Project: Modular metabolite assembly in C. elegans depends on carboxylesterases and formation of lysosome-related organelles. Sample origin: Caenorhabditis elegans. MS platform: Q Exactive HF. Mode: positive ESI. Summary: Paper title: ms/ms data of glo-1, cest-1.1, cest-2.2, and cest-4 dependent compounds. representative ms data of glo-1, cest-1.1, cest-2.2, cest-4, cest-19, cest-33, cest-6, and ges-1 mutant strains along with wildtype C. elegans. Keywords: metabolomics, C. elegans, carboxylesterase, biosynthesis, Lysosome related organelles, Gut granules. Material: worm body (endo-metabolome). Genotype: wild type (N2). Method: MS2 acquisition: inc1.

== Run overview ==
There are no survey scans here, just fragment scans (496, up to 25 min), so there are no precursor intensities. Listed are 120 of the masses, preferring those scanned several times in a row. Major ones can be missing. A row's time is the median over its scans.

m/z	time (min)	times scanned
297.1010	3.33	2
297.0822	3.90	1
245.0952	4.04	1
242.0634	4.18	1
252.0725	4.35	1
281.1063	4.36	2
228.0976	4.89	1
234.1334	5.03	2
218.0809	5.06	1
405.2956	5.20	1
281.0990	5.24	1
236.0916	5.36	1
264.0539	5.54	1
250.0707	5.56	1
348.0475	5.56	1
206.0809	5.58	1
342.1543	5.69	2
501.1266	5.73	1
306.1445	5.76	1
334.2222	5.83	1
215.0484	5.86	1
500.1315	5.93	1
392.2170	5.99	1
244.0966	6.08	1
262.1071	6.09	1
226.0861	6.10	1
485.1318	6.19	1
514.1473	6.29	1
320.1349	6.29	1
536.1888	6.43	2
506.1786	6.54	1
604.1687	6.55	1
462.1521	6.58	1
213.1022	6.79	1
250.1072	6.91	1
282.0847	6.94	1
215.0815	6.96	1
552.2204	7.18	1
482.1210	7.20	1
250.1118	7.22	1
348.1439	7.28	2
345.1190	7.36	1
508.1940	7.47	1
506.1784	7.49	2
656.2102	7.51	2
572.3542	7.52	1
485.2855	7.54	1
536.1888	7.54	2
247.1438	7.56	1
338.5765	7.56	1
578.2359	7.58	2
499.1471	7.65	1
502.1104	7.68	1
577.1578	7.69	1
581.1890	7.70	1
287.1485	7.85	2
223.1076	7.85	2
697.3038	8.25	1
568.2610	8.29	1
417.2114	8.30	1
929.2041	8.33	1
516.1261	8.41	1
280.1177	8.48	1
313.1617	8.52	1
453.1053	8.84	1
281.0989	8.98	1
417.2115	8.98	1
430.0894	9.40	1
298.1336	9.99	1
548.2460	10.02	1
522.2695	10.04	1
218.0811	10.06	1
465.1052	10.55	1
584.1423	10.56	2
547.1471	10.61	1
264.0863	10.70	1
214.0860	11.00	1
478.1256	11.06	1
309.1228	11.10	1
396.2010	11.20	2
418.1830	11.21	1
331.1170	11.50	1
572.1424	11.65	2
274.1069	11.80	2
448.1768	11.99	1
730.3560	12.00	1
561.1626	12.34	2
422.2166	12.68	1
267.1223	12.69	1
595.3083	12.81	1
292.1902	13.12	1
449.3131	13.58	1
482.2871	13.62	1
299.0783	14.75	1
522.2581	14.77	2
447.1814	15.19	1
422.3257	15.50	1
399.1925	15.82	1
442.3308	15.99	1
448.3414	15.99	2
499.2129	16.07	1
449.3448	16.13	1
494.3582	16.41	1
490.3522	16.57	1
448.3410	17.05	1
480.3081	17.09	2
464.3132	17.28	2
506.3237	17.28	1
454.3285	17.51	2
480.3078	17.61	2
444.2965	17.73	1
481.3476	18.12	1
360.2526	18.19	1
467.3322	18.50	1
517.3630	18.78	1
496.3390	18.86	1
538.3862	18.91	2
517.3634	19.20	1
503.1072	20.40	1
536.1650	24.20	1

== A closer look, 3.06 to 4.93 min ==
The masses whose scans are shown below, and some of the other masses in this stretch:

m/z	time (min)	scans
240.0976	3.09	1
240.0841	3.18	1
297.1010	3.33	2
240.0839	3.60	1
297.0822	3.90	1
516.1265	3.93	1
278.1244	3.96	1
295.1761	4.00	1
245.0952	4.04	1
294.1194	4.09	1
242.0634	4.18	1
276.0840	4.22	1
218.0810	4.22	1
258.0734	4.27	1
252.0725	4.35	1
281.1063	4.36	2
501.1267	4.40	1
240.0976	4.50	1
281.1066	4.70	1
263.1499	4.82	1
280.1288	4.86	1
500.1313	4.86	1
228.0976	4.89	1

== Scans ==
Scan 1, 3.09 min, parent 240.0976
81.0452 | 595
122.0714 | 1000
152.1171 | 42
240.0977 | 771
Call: C10H14N3O4+; most likely C10H13N3O4 as [M+H]+. No structure assigned.
Annotated peaks:
  81.0452 C4H5N2+
  122.0714 C6H8N3+
  240.0977 C10H14N3O4+ (precursor)

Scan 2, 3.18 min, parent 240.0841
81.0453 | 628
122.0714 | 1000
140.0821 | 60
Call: Fragments with one fitting formula: 122.0714 C6H8N3+. No formula scored well. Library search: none.

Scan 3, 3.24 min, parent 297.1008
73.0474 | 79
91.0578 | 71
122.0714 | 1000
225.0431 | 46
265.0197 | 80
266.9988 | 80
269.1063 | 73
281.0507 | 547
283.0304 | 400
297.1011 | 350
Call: Reads as siloxane background ion.

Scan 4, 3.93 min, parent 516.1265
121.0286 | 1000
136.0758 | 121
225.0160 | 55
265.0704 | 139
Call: Formula candidates: C23H27KNO10+, score 0.45. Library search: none.

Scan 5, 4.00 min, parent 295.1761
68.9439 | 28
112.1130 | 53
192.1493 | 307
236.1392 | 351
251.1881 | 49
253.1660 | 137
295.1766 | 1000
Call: C14H23N4O3+; most likely C14H22N4O3 as [M+H]+. No structure assigned. This scan alone may not settle the call.
Annotated peaks:
  112.1130 C7H14N+
  192.1493 C11H18N3+
  251.1881 C13H23N4O+
  253.1660 C12H21N4O2+
  295.1766 C14H23N4O3+ (precursor)

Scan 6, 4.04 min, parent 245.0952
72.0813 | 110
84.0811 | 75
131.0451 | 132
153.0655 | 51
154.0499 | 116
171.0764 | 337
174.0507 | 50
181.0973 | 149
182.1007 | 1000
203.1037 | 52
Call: Fragments with one fitting formula: 84.0811 C5H10N+, 72.0813 C4H10N+. No formula scored well. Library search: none.

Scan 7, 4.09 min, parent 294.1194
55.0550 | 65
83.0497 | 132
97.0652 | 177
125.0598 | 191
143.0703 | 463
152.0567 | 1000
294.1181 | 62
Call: C12H16N5O4+; most likely C12H15N5O4 as [M+H]+. No structure assigned.
Ranked candidates for C12H15N5O4 [M+H]+:
  0.14 O=C(O)CCCCCC(=O)Nc1nc2[nH]cnc2c(=O)[nH]1 (in silico)
  0.03 CC(=O)C1CC(n2cnc3c(=O)[nH]c(N)nc32)OC1CO
  0.83 other
Annotated peaks:
  55.0550 C4H7+
  83.0497 C5H7O+
  97.0652 C6H9O+
  125.0598 C7H9O2+
  143.0703 C7H11O3+
  152.0567 C5H6N5O+
  294.1181 C12H16N5O4+ (precursor)

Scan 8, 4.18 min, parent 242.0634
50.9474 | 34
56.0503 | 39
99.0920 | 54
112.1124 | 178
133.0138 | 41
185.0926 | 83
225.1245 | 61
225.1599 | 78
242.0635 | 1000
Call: Fragments with one fitting formula: 56.0503 C3H6N+. No formula scored well. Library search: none.

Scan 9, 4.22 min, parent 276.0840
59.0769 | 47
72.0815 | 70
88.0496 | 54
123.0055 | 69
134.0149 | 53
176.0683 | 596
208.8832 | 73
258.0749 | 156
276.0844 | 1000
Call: Ion formula probably C12H15NNaO5+.
Ranked candidates for C12H15NO5 [M+Na]+:
  0.19 4-(2,5-dimethoxyanilino)-4-oxobutanoic acid, COc1ccc(OC)c(NC(=O)CCC(=O)O)c1
  0.05 4-(2,4-dimethoxyanilino)-4-oxobutanoic acid, COc1ccc(NC(=O)CCC(=O)O)c(OC)c1
  0.76 other
Annotated peaks:
  72.0815 C4H10N+
  123.0055 C4H4NaO3+
  176.0683 C8H11NNaO2+
  258.0749 C12H13NNaO4+
  276.0844 C12H15NNaO5+ (precursor)

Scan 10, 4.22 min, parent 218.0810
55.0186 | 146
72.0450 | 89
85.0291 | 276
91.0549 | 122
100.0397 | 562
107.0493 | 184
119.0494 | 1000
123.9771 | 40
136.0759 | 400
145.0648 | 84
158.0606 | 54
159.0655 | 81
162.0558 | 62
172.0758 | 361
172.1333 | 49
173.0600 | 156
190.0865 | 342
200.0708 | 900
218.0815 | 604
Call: The ion is C12H12NO3+.
Annotated peaks:
  55.0186 C3H3O+
  72.0450 C3H6NO+
  85.0291 C4H5O2+
  91.0549 C7H7+
  100.0397 C4H6NO2+
  107.0493 C7H7O+
  119.0494 C8H7O+
  136.0759 C8H10NO+
  145.0648 C10H9O+
  158.0606 C10H8NO+
  162.0558 C9H8NO2+
  172.0758 C11H10NO+
  173.0600 C11H9O2+
  190.0865 C11H12NO2+
  200.0708 C12H10NO2+
  218.0815 C12H12NO3+ (precursor)

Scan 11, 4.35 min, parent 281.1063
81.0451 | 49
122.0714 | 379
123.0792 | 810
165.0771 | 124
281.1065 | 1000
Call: Ion formula probably C12H17N4O2S+.
Ranked candidates for C12H16N4O2S [M+H]+:
  0.44 Cc1ncc(Cn2c(C)c(CCO)sc2=O)c(N)n1
  0.56 other
Annotated peaks:
  81.0451 C4H5N2+
  122.0714 C6H8N3+
  123.0792 C6H9N3+•
  165.0771 C7H9N4O+
  281.1065 C12H17N4O2S+ (precursor)

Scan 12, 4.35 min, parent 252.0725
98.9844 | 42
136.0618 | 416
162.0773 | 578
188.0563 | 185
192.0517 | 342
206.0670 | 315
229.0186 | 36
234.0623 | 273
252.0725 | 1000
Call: [M+H]+ of C9H9N5O4; best candidate, uncertain: 2-(9H-purin-6-ylamino)butanedioic acid, O=C(O)CC(Nc1ncnc2[nH]cnc12)C(=O)O. Likely class: Carboxylic acids and derivatives.
Ranked candidates for C9H9N5O4 [M+H]+:
  0.70 2-(9H-purin-6-ylamino)butanedioic acid, O=C(O)CC(Nc1ncnc2[nH]cnc12)C(=O)O
  0.30 other
Annotated peaks:
  162.0773 C7H8N5+
  192.0517 C7H6N5O2+
  234.0623 C9H8N5O3+
  252.0725 C9H10N5O4+ (precursor)

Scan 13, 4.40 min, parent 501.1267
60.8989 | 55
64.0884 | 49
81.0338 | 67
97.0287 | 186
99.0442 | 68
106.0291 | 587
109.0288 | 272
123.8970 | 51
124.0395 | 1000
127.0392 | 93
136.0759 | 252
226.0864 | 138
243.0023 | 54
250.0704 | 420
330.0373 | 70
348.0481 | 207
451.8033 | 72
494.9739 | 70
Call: Fragments with one fitting formula: 136.0759 C8H10NO+, 127.0392 C6H7O3+, 124.0395 C6H6NO2+, 109.0288 C6H5O2+, 99.0442 C5H7O2+, 97.0287 C5H5O2+, 81.0338 C5H5O+. Formula candidates: C25H22N2NaO8+, score 0.33. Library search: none.

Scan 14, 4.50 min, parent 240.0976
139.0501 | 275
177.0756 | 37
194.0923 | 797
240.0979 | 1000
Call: C10H14N3O4+; most likely C10H13N3O4 as [M+H]+. No structure assigned. Likely class: Carboxylic acids and derivatives.
Ranked candidates for C10H13N3O4 [M+H]+:
  0.28 NC(Cn1c2c(c(=O)[nH]c1=O)CCC2)C(=O)O
  0.72 other
Annotated peaks:
  139.0501 C6H7N2O2+
  194.0923 C9H12N3O2+
  240.0979 C10H14N3O4+ (precursor)

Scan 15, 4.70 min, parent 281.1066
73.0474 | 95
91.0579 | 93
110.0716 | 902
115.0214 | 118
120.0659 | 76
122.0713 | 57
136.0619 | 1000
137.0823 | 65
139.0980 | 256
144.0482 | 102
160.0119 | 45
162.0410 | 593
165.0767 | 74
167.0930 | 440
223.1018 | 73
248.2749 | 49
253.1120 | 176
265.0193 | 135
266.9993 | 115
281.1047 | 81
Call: Precursor loses CO to 253.1120. Fragments with one fitting formula: 165.0767 C6H13O5+, 139.0980 C6H11N4+, 122.0713 C6H8N3+, 110.0716 C5H8N3+. No formula scored well. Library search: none.

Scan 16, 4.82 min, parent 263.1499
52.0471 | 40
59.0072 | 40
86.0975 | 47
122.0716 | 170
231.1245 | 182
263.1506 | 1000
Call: Precursor loses CH4O to 231.1245. Fragments with one fitting formula: 122.0716 C6H8N3+. Formula candidates: C13H19N4O2+, score 0.22. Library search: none.

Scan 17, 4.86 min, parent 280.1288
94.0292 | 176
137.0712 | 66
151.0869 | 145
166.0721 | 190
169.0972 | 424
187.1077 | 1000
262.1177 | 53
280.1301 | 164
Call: Precursor loses C5H7NO3 to 151.0869. Fragments with one fitting formula: 151.0869 C8H11N2O+, 137.0712 C7H9N2O+, 94.0292 C5H4NO+. No formula scored well. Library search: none.

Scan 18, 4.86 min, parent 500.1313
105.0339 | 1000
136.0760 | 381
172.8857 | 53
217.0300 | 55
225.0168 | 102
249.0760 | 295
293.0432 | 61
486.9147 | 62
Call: Fragments with one fitting formula: 136.0760 C8H10NO+. Formula candidates: C21H27NO11P+, score 0.46; C26H23NNaO8+, score 0.32. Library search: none.

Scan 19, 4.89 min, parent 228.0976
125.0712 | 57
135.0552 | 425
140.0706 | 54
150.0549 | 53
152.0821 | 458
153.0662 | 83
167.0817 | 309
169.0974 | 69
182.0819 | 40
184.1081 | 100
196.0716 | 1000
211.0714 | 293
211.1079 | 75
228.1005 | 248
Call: The ion is C9H14N3O4+.
Annotated peaks:
  125.0712 C6H9N2O+
  135.0552 C7H7N2O+
  140.0706 C7H10NO2+
  150.0549 C8H8NO2+
  152.0821 C7H10N3O+
  153.0662 C7H9N2O2+
  167.0817 C8H11N2O2+
  169.0974 C8H13N2O2+
  184.1081 C8H14N3O2+
  196.0716 C8H10N3O3+
  211.0714 C9H11N2O4+
  228.1005 C9H14N3O4+ (precursor)

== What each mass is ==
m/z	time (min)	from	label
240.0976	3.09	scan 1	probably C10H13N3O4 [M+H]+
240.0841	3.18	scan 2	no label
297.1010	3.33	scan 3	probably a siloxane background ion
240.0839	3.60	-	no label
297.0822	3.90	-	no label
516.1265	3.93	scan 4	no label
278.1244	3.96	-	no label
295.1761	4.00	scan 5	probably C14H22N4O3 [M+H]+
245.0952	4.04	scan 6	no label
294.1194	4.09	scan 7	probably C12H15N5O4 [M+H]+
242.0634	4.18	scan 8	no label
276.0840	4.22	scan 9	tentatively C12H15NNaO5+
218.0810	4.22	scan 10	C12H12NO3+
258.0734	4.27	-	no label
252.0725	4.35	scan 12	tentatively 2-(9H-purin-6-ylamino)butanedioic acid, C9H9N5O4 [M+H]+
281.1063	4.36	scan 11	tentatively C12H17N4O2S+
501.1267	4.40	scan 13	no label
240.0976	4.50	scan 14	probably C10H13N3O4 [M+H]+
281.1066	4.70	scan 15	no label
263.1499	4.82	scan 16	no label
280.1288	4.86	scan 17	no label
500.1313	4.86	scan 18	no label
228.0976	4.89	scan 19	C9H14N3O4+